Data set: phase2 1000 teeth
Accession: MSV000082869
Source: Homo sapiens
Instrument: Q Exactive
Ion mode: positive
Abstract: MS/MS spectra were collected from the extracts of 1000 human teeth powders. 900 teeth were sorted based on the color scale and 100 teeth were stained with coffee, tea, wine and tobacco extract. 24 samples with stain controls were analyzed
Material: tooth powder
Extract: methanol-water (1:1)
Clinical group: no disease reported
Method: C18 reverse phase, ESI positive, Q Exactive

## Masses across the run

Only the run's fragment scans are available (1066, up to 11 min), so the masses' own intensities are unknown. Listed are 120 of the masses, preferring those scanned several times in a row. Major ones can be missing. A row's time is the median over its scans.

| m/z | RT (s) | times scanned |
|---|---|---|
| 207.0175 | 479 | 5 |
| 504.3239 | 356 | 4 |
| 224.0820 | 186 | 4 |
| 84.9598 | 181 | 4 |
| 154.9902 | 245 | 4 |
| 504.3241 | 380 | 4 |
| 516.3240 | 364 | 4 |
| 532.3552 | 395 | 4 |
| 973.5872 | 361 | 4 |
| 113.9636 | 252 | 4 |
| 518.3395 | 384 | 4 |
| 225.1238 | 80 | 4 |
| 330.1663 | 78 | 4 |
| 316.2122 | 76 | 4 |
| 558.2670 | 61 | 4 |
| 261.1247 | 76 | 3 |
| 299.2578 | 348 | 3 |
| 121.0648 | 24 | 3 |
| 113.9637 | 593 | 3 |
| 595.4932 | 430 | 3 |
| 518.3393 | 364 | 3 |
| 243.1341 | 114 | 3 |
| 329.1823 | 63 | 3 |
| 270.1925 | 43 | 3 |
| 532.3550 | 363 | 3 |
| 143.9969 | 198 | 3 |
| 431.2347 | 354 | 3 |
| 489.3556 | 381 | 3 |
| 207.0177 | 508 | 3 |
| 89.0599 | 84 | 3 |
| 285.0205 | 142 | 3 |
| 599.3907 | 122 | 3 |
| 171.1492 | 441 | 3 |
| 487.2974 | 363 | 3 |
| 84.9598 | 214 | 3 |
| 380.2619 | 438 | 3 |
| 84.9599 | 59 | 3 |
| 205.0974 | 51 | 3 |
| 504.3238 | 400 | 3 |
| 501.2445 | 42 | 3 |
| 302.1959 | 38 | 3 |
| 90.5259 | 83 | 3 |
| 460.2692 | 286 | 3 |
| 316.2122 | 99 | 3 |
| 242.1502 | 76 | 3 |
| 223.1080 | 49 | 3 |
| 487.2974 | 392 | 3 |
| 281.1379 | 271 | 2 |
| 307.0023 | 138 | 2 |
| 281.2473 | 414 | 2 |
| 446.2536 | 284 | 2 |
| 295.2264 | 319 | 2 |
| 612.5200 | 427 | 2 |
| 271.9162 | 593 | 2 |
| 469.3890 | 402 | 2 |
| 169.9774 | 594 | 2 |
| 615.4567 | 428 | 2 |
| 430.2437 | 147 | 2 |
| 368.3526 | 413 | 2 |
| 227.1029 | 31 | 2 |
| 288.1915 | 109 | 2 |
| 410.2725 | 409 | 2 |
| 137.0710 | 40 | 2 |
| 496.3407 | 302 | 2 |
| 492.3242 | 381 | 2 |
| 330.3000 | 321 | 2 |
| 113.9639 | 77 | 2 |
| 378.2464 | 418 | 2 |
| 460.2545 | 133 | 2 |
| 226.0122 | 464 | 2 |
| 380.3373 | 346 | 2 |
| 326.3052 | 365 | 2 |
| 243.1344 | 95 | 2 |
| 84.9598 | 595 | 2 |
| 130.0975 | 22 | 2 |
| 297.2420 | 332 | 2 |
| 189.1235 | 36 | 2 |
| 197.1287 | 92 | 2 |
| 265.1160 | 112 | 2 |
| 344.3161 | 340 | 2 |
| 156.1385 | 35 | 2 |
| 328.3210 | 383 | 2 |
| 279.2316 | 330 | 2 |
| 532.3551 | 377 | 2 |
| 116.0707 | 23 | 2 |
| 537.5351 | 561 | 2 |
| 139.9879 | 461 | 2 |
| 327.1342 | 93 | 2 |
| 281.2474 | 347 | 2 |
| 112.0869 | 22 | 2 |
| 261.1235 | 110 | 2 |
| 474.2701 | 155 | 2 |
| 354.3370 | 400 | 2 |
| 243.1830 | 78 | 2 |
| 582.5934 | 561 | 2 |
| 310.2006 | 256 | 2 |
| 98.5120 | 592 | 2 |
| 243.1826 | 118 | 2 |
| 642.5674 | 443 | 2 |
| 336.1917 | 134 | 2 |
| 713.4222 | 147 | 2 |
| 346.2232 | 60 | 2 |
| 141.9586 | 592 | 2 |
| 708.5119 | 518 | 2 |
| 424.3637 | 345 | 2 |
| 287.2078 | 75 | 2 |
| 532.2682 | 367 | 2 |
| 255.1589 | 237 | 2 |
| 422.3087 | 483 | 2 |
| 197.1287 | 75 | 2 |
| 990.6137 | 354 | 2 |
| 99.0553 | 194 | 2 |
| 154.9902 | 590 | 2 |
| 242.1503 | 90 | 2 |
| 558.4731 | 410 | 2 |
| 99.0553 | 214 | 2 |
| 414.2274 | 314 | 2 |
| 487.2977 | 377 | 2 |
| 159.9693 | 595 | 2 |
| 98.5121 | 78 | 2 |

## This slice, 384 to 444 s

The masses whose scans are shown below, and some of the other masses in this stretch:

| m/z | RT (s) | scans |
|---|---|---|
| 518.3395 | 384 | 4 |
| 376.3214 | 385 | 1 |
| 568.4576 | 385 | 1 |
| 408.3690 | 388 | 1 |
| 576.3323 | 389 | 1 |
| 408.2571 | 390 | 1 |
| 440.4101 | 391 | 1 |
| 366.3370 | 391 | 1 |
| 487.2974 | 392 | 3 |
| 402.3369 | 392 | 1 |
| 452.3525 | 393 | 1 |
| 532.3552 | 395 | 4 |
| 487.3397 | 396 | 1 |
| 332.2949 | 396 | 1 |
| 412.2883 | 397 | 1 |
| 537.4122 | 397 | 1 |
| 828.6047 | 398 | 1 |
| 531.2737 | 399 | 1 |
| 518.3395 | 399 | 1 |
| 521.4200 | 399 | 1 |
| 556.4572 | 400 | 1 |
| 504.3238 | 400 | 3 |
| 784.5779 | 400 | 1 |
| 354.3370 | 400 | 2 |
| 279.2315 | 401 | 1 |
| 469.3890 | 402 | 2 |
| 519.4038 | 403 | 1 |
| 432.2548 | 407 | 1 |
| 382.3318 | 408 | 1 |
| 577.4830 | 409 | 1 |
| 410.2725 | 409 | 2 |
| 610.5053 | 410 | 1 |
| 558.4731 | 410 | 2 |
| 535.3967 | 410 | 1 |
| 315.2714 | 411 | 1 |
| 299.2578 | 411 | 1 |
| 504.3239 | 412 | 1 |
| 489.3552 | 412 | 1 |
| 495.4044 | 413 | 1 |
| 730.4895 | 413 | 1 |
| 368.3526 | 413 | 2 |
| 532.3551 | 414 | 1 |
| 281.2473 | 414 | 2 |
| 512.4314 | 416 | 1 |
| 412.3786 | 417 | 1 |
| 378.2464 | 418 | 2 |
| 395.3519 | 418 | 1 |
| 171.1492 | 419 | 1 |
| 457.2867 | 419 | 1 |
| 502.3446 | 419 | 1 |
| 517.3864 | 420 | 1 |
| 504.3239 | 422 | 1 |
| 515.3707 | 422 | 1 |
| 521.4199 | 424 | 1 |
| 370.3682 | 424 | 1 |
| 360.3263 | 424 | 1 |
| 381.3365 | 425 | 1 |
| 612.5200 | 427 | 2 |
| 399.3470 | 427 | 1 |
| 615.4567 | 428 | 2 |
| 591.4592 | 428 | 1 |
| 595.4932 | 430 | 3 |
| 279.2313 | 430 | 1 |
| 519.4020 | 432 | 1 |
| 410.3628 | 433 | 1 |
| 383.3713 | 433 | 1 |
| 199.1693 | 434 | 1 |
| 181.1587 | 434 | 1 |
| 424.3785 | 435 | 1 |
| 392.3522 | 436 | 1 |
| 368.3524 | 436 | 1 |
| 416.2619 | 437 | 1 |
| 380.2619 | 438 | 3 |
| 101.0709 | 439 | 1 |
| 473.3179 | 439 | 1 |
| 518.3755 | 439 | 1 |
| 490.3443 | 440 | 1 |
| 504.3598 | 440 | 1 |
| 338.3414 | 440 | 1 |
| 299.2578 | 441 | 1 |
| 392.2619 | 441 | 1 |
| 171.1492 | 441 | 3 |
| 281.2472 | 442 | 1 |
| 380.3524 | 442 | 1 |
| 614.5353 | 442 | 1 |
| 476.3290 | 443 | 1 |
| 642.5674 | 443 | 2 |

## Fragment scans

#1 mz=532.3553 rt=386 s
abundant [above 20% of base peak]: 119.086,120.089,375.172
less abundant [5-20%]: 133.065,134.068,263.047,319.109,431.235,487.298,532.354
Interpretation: Precursor loses C2H7N to 487.298. By mass alone: 119.086 C9H11+. No confident formula. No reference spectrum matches.

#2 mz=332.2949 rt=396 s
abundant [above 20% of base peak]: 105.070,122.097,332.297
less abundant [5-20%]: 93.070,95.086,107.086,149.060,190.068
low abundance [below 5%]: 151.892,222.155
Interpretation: Ion C22H38NO+, likely [M+H]+ of C22H37NO; structure open. Confidence 0.96.
Annotated peaks:
- 93.070 C7H9+
- 95.086 C7H11+
- 105.070 C8H9+
- 107.086 C8H11+
- 122.097 C8H12N+
- 332.297 C22H38NO+ (precursor)

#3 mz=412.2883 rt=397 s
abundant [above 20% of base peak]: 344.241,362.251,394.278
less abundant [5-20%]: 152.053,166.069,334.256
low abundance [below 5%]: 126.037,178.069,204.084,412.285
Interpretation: Ion C23H42NO3S+, likely [M+H]+ of C23H41NO3S; structure open. Confidence 0.98.
Annotated peaks:
- 152.053 C8H10NS+
- 166.069 C9H12NS+
- 334.256 C21H36NS+ (loss of C2H6O3)
- 344.241 C22H34NS+
- 362.251 C22H36NOS+
- 394.278 C23H40NO2S+ (loss of H2O)
- 412.285 C23H42NO3S+ (precursor)

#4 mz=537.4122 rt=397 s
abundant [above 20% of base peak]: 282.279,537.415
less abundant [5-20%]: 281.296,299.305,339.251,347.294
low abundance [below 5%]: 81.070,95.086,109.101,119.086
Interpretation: By mass alone: 119.086 C9H11+, 109.101 C8H13+, 95.086 C7H11+, 81.070 C6H9+. No confident formula. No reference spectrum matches.

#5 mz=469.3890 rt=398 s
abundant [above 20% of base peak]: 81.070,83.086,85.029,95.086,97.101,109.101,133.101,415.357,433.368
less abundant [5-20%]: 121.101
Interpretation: Tentative composition C28H53O5+. A better scan would help confirm this. Confidence 0.72.
Annotated peaks:
- 81.070 C6H9+
- 83.086 C6H11+
- 85.029 C4H5O2+
- 95.086 C7H11+
- 97.101 C7H13+
- 109.101 C8H13+
- 121.101 C9H13+
- 133.101 C10H13+
- 415.357 C28H47O2+ (loss of 3 H2O)
- 433.368 C28H49O3+ (loss of 2 H2O)

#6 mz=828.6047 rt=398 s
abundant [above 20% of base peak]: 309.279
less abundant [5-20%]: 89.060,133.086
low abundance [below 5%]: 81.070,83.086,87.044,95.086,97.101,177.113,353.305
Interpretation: Tentatively CCCCCCCCC=CCCCCCCCC(=O)OCCOCCOCCOCCOCCOCCOCCOCCOCCOCCOCCOCCO or a related isomer (C42H82O14, [M+NH4]+). Confidence 0.68.
Annotated peaks:
- 89.060 C4H9O2+
- 133.086 C6H13O3+
- 309.279 C20H37O2+

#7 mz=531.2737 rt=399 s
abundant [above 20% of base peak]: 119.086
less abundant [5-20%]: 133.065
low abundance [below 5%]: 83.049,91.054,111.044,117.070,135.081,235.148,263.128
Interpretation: Formula candidates: C33H39O6+ 0.74; C25H43N2O8S+ 0.14. If C33H39O6+: fragment formulas: 133.065 C9H9O+, 119.086 C9H11+. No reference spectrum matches.

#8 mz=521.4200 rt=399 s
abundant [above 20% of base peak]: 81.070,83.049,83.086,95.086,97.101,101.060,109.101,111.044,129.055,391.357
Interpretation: Tentative composition C32H57O5+. Confidence 0.72.
Annotated peaks:
- 81.070 C6H9+
- 83.049 C5H7O+
- 83.086 C6H11+
- 95.086 C7H11+
- 97.101 C7H13+
- 101.060 C5H9O2+
- 109.101 C8H13+
- 111.044 C6H7O2+
- 129.055 C6H9O3+
- 391.357 C26H47O2+

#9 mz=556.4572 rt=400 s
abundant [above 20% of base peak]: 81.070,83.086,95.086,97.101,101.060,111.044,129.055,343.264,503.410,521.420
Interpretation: Ion C32H62NO6+, likely [M+NH4]+ of C32H58O6; structure open. Confidence 0.89.
Annotated peaks:
- 81.070 C6H9+
- 83.086 C6H11+
- 95.086 C7H11+
- 97.101 C7H13+
- 101.060 C5H9O2+
- 111.044 C6H7O2+
- 129.055 C6H9O3+
- 503.410 C32H55O4+ (loss of 2 H2O + NH3)
- 521.420 C32H57O5+ (loss of H2O + NH3)

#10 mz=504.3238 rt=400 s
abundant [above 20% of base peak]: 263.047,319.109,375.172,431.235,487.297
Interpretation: Tentatively CC(C)(C)c1cc2c(c(C(C)(C)C)c1)OP(=O)(O)Oc1c(cc(C(C)(C)C)cc1C(C)(C)C)C2 (C29H43O4P, [M+NH4]+). Confidence 0.63.
Chance of each structure for C29H43O4P [M+NH4]+:
- CC(C)(C)c1cc2c(c(C(C)(C)C)c1)OP(=O)(O)Oc1c(cc(C(C)(C)C)cc1C(C)(C)C)C2, p=63%
- not listed, p=37%
Annotated peaks:
- 263.047 C13H12O4P+
- 319.109 C17H20O4P+
- 375.172 C21H28O4P+
- 431.235 C25H36O4P+ (loss of C4H11N)
- 487.297 C29H44O4P+ (loss of NH3)

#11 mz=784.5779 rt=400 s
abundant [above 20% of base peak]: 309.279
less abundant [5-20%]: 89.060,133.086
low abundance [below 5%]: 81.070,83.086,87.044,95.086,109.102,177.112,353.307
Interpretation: Ion C40H82NO13+, likely [M+NH4]+ of C40H78O13; structure open. Confidence 0.98.
Chance of each structure for C40H78O13 [M+NH4]+:
- CCCCCCCCC=CCCCCCCCC(=O)OCCOCCOCCOCCOCCOCCOCCOCCOCCOCCOCCO (in silico), p=20%
- not listed, p=80%
Annotated peaks:
- 89.060 C4H9O2+
- 133.086 C6H13O3+
- 309.279 C20H37O2+

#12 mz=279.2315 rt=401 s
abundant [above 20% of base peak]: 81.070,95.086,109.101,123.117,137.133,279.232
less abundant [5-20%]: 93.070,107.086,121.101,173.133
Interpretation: C18H30O2, seen as [M+H]+: FA 18:3.
Annotated peaks:
- 81.070 C6H9+
- 93.070 C7H9+
- 95.086 C7H11+
- 107.086 C8H11+
- 109.101 C8H13+
- 121.101 C9H13+
- 123.117 C9H15+
- 137.133 C10H17+
- 279.232 C18H31O2+ (precursor)

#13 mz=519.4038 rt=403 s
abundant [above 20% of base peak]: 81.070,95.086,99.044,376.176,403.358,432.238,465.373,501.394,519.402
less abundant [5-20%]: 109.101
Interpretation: Tentative composition C32H55O5+. Confidence 0.62.
Annotated peaks:
- 81.070 C6H9+
- 95.086 C7H11+
- 99.044 C5H7O2+
- 109.101 C8H13+
- 403.358 C27H47O2+
- 465.373 C32H49O2+ (loss of 3 H2O)
- 501.394 C32H53O4+ (loss of H2O)
- 519.402 C32H55O5+ (precursor)

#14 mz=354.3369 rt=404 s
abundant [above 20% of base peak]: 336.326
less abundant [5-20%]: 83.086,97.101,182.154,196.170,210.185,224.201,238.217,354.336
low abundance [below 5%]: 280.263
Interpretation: Ion C22H44NO2+, likely [M+H]+ of C22H43NO2; structure open. Confidence 0.94.
Chance of each structure for C22H43NO2 [M+H]+:
- 12-hydroxy-1-pyrrolidin-1-yloctadecan-1-one, CCCCCCC(O)CCCCCCCCCCC(=O)N1CCCC1, p=29%
- CCCCCCCCC=CCCCCCCCCNC(=O)CC(C)O (in silico), p=3%
- not listed, p=68%
Annotated peaks:
- 83.086 C6H11+
- 97.101 C7H13+
- 182.154 C11H20NO+
- 196.170 C12H22NO+
- 210.185 C13H24NO+
- 224.201 C14H26NO+
- 238.217 C15H28NO+
- 280.263 C18H34NO+ (loss of C4H10O)
- 336.326 C22H42NO+ (loss of H2O)
- 354.336 C22H44NO2+ (precursor)

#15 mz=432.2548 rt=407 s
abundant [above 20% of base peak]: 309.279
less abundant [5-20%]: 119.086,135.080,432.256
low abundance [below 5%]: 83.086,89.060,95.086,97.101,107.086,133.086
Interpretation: Ion C23H39NNaO3S+, likely [M+Na]+ of C23H39NO3S; structure open. This ion alone may not settle the call. Confidence 0.86.
Annotated peaks:
- 119.086 C9H11+
- 135.080 C9H11O+
- 309.279 C20H37O2+
- 432.256 C23H39NNaO3S+ (precursor)

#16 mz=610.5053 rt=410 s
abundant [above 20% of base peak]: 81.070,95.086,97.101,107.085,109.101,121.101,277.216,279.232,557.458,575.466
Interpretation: A weak lead: FA 36:4;O4, C36H64O6, [M+NH4]+. Confidence 0.51.
Annotated peaks:
- 81.070 C6H9+
- 95.086 C7H11+
- 97.101 C7H13+
- 107.085 C8H11+
- 109.101 C8H13+
- 121.101 C9H13+
- 277.216 C18H29O2+
- 279.232 C18H31O2+
- 557.458 C36H61O4+ (loss of 2 H2O + NH3)
- 575.466 C36H63O5+ (loss of H2O + NH3)

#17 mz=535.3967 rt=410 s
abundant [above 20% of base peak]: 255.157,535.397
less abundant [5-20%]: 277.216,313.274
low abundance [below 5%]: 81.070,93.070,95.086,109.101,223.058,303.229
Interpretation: Ion C30H56NaO6+, likely [M+Na]+ of C30H56O6; structure open. A better scan would help confirm this. Confidence 0.73.
Annotated peaks:
- 95.086 C7H11+
- 255.157 C12H24NaO4+
- 277.216 C18H29O2+
- 313.274 C19H37O3+
- 535.397 C30H56NaO6+ (precursor)

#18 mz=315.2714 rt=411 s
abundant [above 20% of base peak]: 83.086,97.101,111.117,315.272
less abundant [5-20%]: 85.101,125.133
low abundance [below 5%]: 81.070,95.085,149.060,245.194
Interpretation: Ion C19H39OS+, likely [M+H]+ of C19H38OS; structure open. A better scan would help confirm this. Confidence 0.71.
Annotated peaks:
- 81.070 C6H9+
- 83.086 C6H11+
- 85.101 C6H13+
- 95.085 C7H11+
- 97.101 C7H13+
- 111.117 C8H15+
- 125.133 C9H17+
- 245.194 C14H29OS+ (loss of C5H10)
- 315.272 C19H39OS+ (precursor)

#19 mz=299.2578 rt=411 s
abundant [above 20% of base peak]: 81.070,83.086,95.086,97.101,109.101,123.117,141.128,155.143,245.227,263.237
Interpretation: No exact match. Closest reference: FA 18:2 ([M+H]+ 281.2475), shifted by +18.0106 (+H2O). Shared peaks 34, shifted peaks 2. Ion formula C18H35O3+. Most simply water added: a hydrated form, or a less dehydrated ion of the same compound, position undetermined. The scaffold is a hypothesis.
Annotated peaks:
- 81.070 C6H9+
- 83.086 C6H11+
- 95.086 C7H11+
- 97.101 C7H13+
- 109.101 C8H13+
- 123.117 C9H15+
- 141.128 C9H17O+
- 155.143 C10H19O+
- 245.227 C18H29+ (loss of 3 H2O)
- 263.237 C18H31O+ (loss of 2 H2O)

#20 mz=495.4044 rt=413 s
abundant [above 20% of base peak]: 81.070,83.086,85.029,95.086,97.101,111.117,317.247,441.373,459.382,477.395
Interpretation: Tentative composition C30H55O5+. A better scan would help confirm this. Confidence 0.76.
Annotated peaks:
- 81.070 C6H9+
- 83.086 C6H11+
- 85.029 C4H5O2+
- 95.086 C7H11+
- 97.101 C7H13+
- 111.117 C8H15+
- 441.373 C30H49O2+ (loss of 3 H2O)
- 459.382 C30H51O3+ (loss of 2 H2O)
- 477.395 C30H53O4+ (loss of H2O)

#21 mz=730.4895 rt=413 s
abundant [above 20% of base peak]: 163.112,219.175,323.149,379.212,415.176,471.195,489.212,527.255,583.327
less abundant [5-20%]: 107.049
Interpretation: Ion C42H68NO9+, likely [M+NH4]+ of C42H64O9; structure open. Confidence 0.91.
Chance of each structure for C42H64O9 [M+NH4]+:
- CCC(=O)OCC(CO)(COC(=O)CCc1cc(C(C)(C)C)c(O)c(C(C)(C)C)c1)COC(=O)CCc1cc(C(C)(C)C)c(O)c(C(C)(C)C)c1 (in silico), p=12%
- CC(C)(C)c1cc(CCC(=O)OCC(CO)(COCC2CO2)COC(=O)CCc2cc(C(C)(C)C)c(O)c(C(C)(C)C)c2)cc(C(C)(C)C)c1O (in silico), p=8%
- not listed, p=80%
Annotated peaks:
- 107.049 C7H7O+
- 163.112 C11H15O+
- 219.175 C15H23O+
- 323.149 C17H23O6+
- 379.212 C21H31O6+
- 415.176 C23H27O7+
- 489.212 C26H33O9+

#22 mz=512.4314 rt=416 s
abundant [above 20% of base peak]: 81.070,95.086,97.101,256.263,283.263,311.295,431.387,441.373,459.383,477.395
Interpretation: Tentative composition C30H58NO5+. Confidence 0.85.
Annotated peaks:
- 81.070 C6H9+
- 95.086 C7H11+
- 97.101 C7H13+
- 256.263 C16H34NO+
- 283.263 C18H35O2+
- 311.295 C20H39O2+
- 431.387 C29H51O2+
- 441.373 C30H49O2+
- 459.383 C30H51O3+ (loss of 2 H2O + NH3)
- 477.395 C30H53O4+ (loss of H2O + NH3)

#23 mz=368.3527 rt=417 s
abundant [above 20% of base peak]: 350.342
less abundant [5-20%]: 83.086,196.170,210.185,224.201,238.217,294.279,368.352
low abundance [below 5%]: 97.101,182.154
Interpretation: Ion C23H46NO2+, likely [M+H]+ of C23H45NO2; structure open. Confidence 0.87.
Annotated peaks:
- 83.086 C6H11+
- 97.101 C7H13+
- 182.154 C11H20NO+
- 196.170 C12H22NO+
- 210.185 C13H24NO+
- 224.201 C14H26NO+
- 238.217 C15H28NO+
- 294.279 C19H36NO+ (loss of C4H10O)
- 350.342 C23H44NO+ (loss of H2O)
- 368.352 C23H46NO2+ (precursor)

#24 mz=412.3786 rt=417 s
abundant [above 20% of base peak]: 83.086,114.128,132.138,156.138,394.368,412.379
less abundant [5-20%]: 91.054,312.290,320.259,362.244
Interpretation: Ion C25H50NO3+, likely [M+H]+ of C25H49NO3; structure open. Confidence 0.84.
Annotated peaks:
- 83.086 C6H11+
- 91.054 C7H7+
- 114.128 C7H16N+
- 132.138 C7H18NO+
- 156.138 C9H18NO+
- 312.290 C19H38NO2+
- 394.368 C25H48NO2+ (loss of H2O)
- 412.379 C25H50NO3+ (precursor)

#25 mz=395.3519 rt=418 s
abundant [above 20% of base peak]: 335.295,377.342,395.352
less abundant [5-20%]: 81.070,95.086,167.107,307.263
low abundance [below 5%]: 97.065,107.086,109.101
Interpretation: Composition C25H47O3+; not identified further. Confidence 0.98.
Annotated peaks:
- 81.070 C6H9+
- 95.086 C7H11+
- 97.065 C6H9O+
- 107.086 C8H11+
- 109.101 C8H13+
- 167.107 C10H15O2+
- 307.263 C20H35O2+ (loss of C5H12O)
- 335.295 C22H39O2+ (loss of C3H8O)
- 377.342 C25H45O2+ (loss of H2O)
- 395.352 C25H47O3+ (precursor)

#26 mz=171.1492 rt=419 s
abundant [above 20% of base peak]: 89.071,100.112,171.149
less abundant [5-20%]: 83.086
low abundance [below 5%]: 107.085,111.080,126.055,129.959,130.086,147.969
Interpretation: Ion C9H19N2O+, likely [M+H]+ of C9H18N2O; structure open. Confidence 0.98.
Chance of each structure for C9H18N2O [M+H]+:
- 1-Cyclohexyl-3-ethylurea, CCNC(=O)NC1CCCCC1, p=24%
- 2-amino-N-cyclohexylpropanamide, CC(N)C(=O)NC1CCCCC1, p=7%
- not listed, p=69%
Annotated peaks:
- 83.086 C6H11+ (loss of C3H8N2O)
- 89.071 C3H9N2O+ (loss of C6H10)
- 100.112 C6H14N+ (loss of C3H5NO)
- 171.149 C9H19N2O+ (precursor)

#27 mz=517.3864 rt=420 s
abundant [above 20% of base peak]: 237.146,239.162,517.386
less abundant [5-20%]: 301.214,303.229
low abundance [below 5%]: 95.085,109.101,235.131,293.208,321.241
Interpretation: Tentative composition C30H54NaO5+. This ion alone may not settle the call. Confidence 0.82.
Annotated peaks:
- 237.146 C12H22NaO3+
- 239.162 C12H24NaO3+
- 301.214 C18H30NaO2+
- 303.229 C18H32NaO2+
- 517.386 C30H54NaO5+ (precursor)

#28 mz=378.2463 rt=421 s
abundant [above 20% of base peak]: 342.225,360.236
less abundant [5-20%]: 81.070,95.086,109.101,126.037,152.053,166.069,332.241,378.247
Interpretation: Tentative composition C22H36NO2S+. Confidence 0.69.
Annotated peaks:
- 81.070 C6H9+
- 95.086 C7H11+
- 109.101 C8H13+
- 126.037 C6H8NS+
- 152.053 C8H10NS+
- 166.069 C9H12NS+
- 332.241 C21H34NS+ (loss of CH2O2)
- 342.225 C22H32NS+ (loss of 2 H2O)
- 360.236 C22H34NOS+ (loss of H2O)
- 378.247 C22H36NO2S+ (precursor)

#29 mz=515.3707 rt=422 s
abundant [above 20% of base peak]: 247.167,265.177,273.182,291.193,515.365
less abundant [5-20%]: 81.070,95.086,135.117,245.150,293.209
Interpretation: By mass alone: 135.117 C10H15+, 95.086 C7H11+, 81.070 C6H9+. No confident formula. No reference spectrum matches.

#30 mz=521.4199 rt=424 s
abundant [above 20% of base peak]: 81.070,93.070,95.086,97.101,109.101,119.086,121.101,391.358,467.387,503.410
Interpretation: Formula only (level 4): C32H56O5, [M+H]+.
Annotated peaks:
- 81.070 C6H9+
- 93.070 C7H9+
- 95.086 C7H11+
- 97.101 C7H13+
- 109.101 C8H13+
- 119.086 C9H11+
- 121.101 C9H13+
- 391.358 C26H47O2+
- 467.387 C32H51O2+ (loss of 3 H2O)
- 503.410 C32H55O4+ (loss of H2O)

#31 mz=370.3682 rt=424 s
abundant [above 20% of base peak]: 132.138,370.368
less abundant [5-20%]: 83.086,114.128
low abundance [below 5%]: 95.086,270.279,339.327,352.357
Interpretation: Composition C23H48NO2+; not identified further. Confidence 0.99.
Annotated peaks:
- 83.086 C6H11+
- 114.128 C7H16N+
- 132.138 C7H18NO+
- 270.279 C17H36NO+
- 370.368 C23H48NO2+ (precursor)

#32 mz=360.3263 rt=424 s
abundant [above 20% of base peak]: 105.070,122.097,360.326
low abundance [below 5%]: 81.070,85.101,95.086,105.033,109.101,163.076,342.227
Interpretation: Ion C24H42NO+, likely [M+H]+ of C24H41NO; structure open. Confidence 1.00. Class: Fatty Acyls.
Annotated peaks:
- 95.086 C7H11+
- 105.070 C8H9+
- 122.097 C8H12N+
- 360.326 C24H42NO+ (precursor)

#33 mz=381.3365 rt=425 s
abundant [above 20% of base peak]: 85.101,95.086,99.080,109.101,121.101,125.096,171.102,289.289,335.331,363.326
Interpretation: Composition C24H45O3+; not identified further. Confidence 0.98.
Annotated peaks:
- 85.101 C6H13+
- 95.086 C7H11+
- 99.080 C6H11O+
- 109.101 C8H13+
- 121.101 C9H13+
- 125.096 C8H13O+
- 171.102 C9H15O3+
- 289.289 C21H37+ (loss of C3H8O3)
- 335.331 C23H43O+ (loss of CH2O2)
- 363.326 C24H43O2+ (loss of H2O)

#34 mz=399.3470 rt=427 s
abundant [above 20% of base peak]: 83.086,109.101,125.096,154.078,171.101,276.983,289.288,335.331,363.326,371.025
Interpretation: Ion C24H47O4+, likely [M+H]+ of C24H46O4; structure open. Confidence 0.91.
Annotated peaks:
- 83.086 C6H11+
- 109.101 C8H13+
- 125.096 C8H13O+
- 171.101 C9H15O3+
- 289.288 C21H37+
- 335.331 C23H43O+ (loss of CH2O2 + H2O)
- 363.326 C24H43O2+ (loss of 2 H2O)

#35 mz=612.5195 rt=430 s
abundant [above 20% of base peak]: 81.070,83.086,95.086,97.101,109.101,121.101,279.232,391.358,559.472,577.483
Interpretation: Ion C36H70NO6+, likely [M+NH4]+ of C36H66O6; structure open. Confidence 0.92.
Annotated peaks:
- 81.070 C6H9+
- 83.086 C6H11+
- 95.086 C7H11+
- 97.101 C7H13+
- 109.101 C8H13+
- 121.101 C9H13+
- 279.232 C18H31O2+
- 391.358 C26H47O2+
- 559.472 C36H63O4+ (loss of 2 H2O + NH3)
- 577.483 C36H65O5+ (loss of H2O + NH3)

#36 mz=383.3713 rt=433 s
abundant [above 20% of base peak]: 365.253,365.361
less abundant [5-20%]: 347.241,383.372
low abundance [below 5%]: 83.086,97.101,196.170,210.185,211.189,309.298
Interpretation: Tentative composition C24H48NO2+. What was isolated is the M+1 isotope of that ion.

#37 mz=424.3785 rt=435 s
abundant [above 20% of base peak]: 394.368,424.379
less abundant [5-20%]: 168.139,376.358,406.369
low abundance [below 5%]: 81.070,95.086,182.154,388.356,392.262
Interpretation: A weak lead: Cer 26:2;O2, C26H49NO3, [M+H]+. Confidence 0.64.
Annotated peaks:
- 168.139 C10H18NO+
- 376.358 C25H46NO+ (loss of CH4O2)
- 394.368 C25H48NO2+ (loss of CH2O)
- 406.369 C26H48NO2+ (loss of H2O)
- 424.379 C26H50NO3+ (precursor)

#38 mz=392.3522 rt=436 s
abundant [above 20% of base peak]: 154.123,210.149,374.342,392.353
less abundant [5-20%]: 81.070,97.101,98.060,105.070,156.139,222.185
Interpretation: Composition C25H46NO2+; not identified further. Confidence 0.97.
Annotated peaks:
- 81.070 C6H9+
- 97.101 C7H13+
- 98.060 C5H8NO+
- 105.070 C8H9+
- 154.123 C9H16NO+
- 156.139 C9H18NO+
- 210.149 C12H20NO2+
- 222.185 C14H24NO+
- 374.342 C25H44NO+ (loss of H2O)
- 392.353 C25H46NO2+ (precursor)

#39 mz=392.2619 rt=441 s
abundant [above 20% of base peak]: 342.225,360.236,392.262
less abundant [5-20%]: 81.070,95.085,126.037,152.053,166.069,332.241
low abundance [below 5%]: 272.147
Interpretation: Tentative composition C23H38NO2S+. Confidence 0.51.
Annotated peaks:
- 81.070 C6H9+
- 95.085 C7H11+
- 126.037 C6H8NS+
- 152.053 C8H10NS+
- 166.069 C9H12NS+
- 332.241 C21H34NS+ (loss of C2H4O2)
- 342.225 C22H32NS+
- 360.236 C22H34NOS+ (loss of CH4O)
- 392.262 C23H38NO2S+ (precursor)

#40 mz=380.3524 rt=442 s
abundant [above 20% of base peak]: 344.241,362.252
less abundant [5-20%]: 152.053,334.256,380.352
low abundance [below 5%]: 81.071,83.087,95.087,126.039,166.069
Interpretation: Tentative composition C24H46NO2+. This ion alone may not settle the call. Some main peaks are unassigned, so the spectrum may be mixed.

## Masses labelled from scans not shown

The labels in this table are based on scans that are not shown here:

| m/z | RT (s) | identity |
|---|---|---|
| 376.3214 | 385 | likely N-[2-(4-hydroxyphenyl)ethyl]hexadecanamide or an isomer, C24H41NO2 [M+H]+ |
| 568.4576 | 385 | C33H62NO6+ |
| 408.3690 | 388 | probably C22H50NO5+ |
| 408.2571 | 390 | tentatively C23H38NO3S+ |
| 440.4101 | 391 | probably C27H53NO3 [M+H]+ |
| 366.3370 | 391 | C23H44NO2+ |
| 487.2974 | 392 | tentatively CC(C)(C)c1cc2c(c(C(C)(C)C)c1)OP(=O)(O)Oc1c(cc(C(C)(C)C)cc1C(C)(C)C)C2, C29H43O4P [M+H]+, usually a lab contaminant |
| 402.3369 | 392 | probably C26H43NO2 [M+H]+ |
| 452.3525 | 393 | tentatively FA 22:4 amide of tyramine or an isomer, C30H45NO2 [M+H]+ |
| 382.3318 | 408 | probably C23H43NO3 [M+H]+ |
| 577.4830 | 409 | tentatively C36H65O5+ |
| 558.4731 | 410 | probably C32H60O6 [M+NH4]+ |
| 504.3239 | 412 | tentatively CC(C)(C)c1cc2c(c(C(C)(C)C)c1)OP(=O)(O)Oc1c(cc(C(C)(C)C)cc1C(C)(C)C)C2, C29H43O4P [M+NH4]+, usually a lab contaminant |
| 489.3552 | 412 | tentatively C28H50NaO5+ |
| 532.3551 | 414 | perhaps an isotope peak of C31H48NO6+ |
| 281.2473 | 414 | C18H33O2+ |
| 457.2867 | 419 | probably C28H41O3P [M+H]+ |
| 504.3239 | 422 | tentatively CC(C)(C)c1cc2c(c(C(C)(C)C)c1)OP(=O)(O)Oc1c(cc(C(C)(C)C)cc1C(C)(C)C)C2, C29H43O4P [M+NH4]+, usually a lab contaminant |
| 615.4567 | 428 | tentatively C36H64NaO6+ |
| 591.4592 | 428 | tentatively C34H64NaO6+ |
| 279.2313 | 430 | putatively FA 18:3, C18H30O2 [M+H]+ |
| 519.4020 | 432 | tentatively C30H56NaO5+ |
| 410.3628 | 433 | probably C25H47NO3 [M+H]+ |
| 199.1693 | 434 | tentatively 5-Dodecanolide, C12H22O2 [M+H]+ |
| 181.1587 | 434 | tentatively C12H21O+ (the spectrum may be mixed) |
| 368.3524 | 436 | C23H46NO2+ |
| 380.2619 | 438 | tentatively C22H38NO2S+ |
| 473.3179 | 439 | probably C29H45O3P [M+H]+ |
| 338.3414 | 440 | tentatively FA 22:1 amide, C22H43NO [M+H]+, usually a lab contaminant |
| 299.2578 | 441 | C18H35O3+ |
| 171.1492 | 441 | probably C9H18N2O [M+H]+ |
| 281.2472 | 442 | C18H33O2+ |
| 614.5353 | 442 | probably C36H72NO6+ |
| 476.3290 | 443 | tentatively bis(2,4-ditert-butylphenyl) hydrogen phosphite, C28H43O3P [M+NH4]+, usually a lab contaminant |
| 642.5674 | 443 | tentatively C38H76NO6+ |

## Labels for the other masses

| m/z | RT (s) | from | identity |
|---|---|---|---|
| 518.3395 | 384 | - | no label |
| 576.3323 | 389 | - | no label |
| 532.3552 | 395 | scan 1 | no label |
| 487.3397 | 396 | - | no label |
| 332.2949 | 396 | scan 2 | probably C22H37NO [M+H]+ |
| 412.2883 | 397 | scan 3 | probably C23H41NO3S [M+H]+ |
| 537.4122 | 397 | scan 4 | no label |
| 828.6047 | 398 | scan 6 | tentatively CCCCCCCCC=CCCCCCCCC(=O)OCCOCCOCCOCCOCCOCCOCCOCCOCCOCCOCCOCCO or an isomer, C42H82O14 [M+NH4]+, usually a lab contaminant |
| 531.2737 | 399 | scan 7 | no label |
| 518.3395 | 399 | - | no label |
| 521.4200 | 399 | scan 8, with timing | probably [M+H-H2O]+ of the molecule that gives 556.4572 (C32H58O6) |
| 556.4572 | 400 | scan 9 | probably C32H58O6 [M+NH4]+ |
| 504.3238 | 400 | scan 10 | tentatively CC(C)(C)c1cc2c(c(C(C)(C)C)c1)OP(=O)(O)Oc1c(cc(C(C)(C)C)cc1C(C)(C)C)C2, C29H43O4P [M+NH4]+, usually a lab contaminant |
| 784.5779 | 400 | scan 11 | probably C40H78O13 [M+NH4]+ |
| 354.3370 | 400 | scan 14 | probably C22H43NO2 [M+H]+ |
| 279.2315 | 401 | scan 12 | putatively FA 18:3, C18H30O2 [M+H]+ |
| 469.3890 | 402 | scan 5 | tentatively C28H53O5+ |
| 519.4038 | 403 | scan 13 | tentatively C32H55O5+ |
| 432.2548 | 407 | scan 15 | probably C23H39NO3S [M+Na]+ |
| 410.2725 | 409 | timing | probably [M+H]+ of the molecule that gives 432.2548 (C23H39NO3S) |
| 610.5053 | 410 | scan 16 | tentatively FA 36:4;O4, C36H64O6 [M+NH4]+ |
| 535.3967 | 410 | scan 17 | probably C30H56O6 [M+Na]+ |
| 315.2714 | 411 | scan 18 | probably C19H38OS [M+H]+ |
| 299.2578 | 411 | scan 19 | C18H35O3+ |
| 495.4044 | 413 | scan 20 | tentatively C30H55O5+ |
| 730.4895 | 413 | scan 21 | probably C42H64O9 [M+NH4]+ |
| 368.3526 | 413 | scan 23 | probably C23H45NO2 [M+H]+ |
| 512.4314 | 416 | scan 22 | tentatively C30H58NO5+ |
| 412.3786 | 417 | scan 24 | probably C25H49NO3 [M+H]+ |
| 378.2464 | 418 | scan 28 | tentatively C22H36NO2S+ |
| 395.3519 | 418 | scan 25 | C25H47O3+ |
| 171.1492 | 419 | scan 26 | probably C9H18N2O [M+H]+ |
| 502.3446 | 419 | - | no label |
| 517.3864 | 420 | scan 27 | tentatively C30H54NaO5+ |
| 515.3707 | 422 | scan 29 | no label |
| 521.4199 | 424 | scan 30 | probably C32H56O5 [M+H]+ |
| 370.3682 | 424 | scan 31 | C23H48NO2+ |
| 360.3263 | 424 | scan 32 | probably C24H41NO [M+H]+ |
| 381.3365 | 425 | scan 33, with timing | probably [M+H-H2O]+ of the molecule that gives 399.3470 (C24H46O4) |
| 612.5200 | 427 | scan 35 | probably C36H66O6 [M+NH4]+ |
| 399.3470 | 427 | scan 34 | probably C24H46O4 [M+H]+ |
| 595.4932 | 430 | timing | probably [M+H]+ of the molecule that gives 612.5200 (C36H66O6) |
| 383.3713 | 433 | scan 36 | perhaps an isotope peak of C24H48NO2+ |
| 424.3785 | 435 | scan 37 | tentatively Cer 26:2;O2, C26H49NO3 [M+H]+ |
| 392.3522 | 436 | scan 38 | C25H46NO2+ |
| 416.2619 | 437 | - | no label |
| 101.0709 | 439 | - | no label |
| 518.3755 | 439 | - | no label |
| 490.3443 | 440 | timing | probably [M+NH4]+ of the molecule that gives 473.3179 (C29H45O3P) |
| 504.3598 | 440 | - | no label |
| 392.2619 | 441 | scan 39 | tentatively C23H38NO2S+ |
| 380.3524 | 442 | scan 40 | tentatively C24H46NO2+ (the spectrum may be mixed) |

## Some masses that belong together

- At 400 s, 2 masses probably come from one molecule, C32H58O6: 556.4572 [M+NH4]+ and 521.4200 [M+H-H2O]+.
- At 407 s, 2 masses probably come from one molecule, C23H39NO3S: 432.2548 [M+Na]+ and 410.2725 [M+H]+.
- At 427 s, 2 masses probably come from one molecule, C36H66O6: 612.5200 [M+NH4]+ and 595.4932 [M+H]+.
- At 427 s, 2 masses probably come from one molecule, C24H46O4: 399.3470 [M+H]+ and 381.3365 [M+H-H2O]+.
- At 439 s, 2 masses probably come from one molecule, C29H45O3P: 473.3179 [M+H]+ and 490.3443 [M+NH4]+.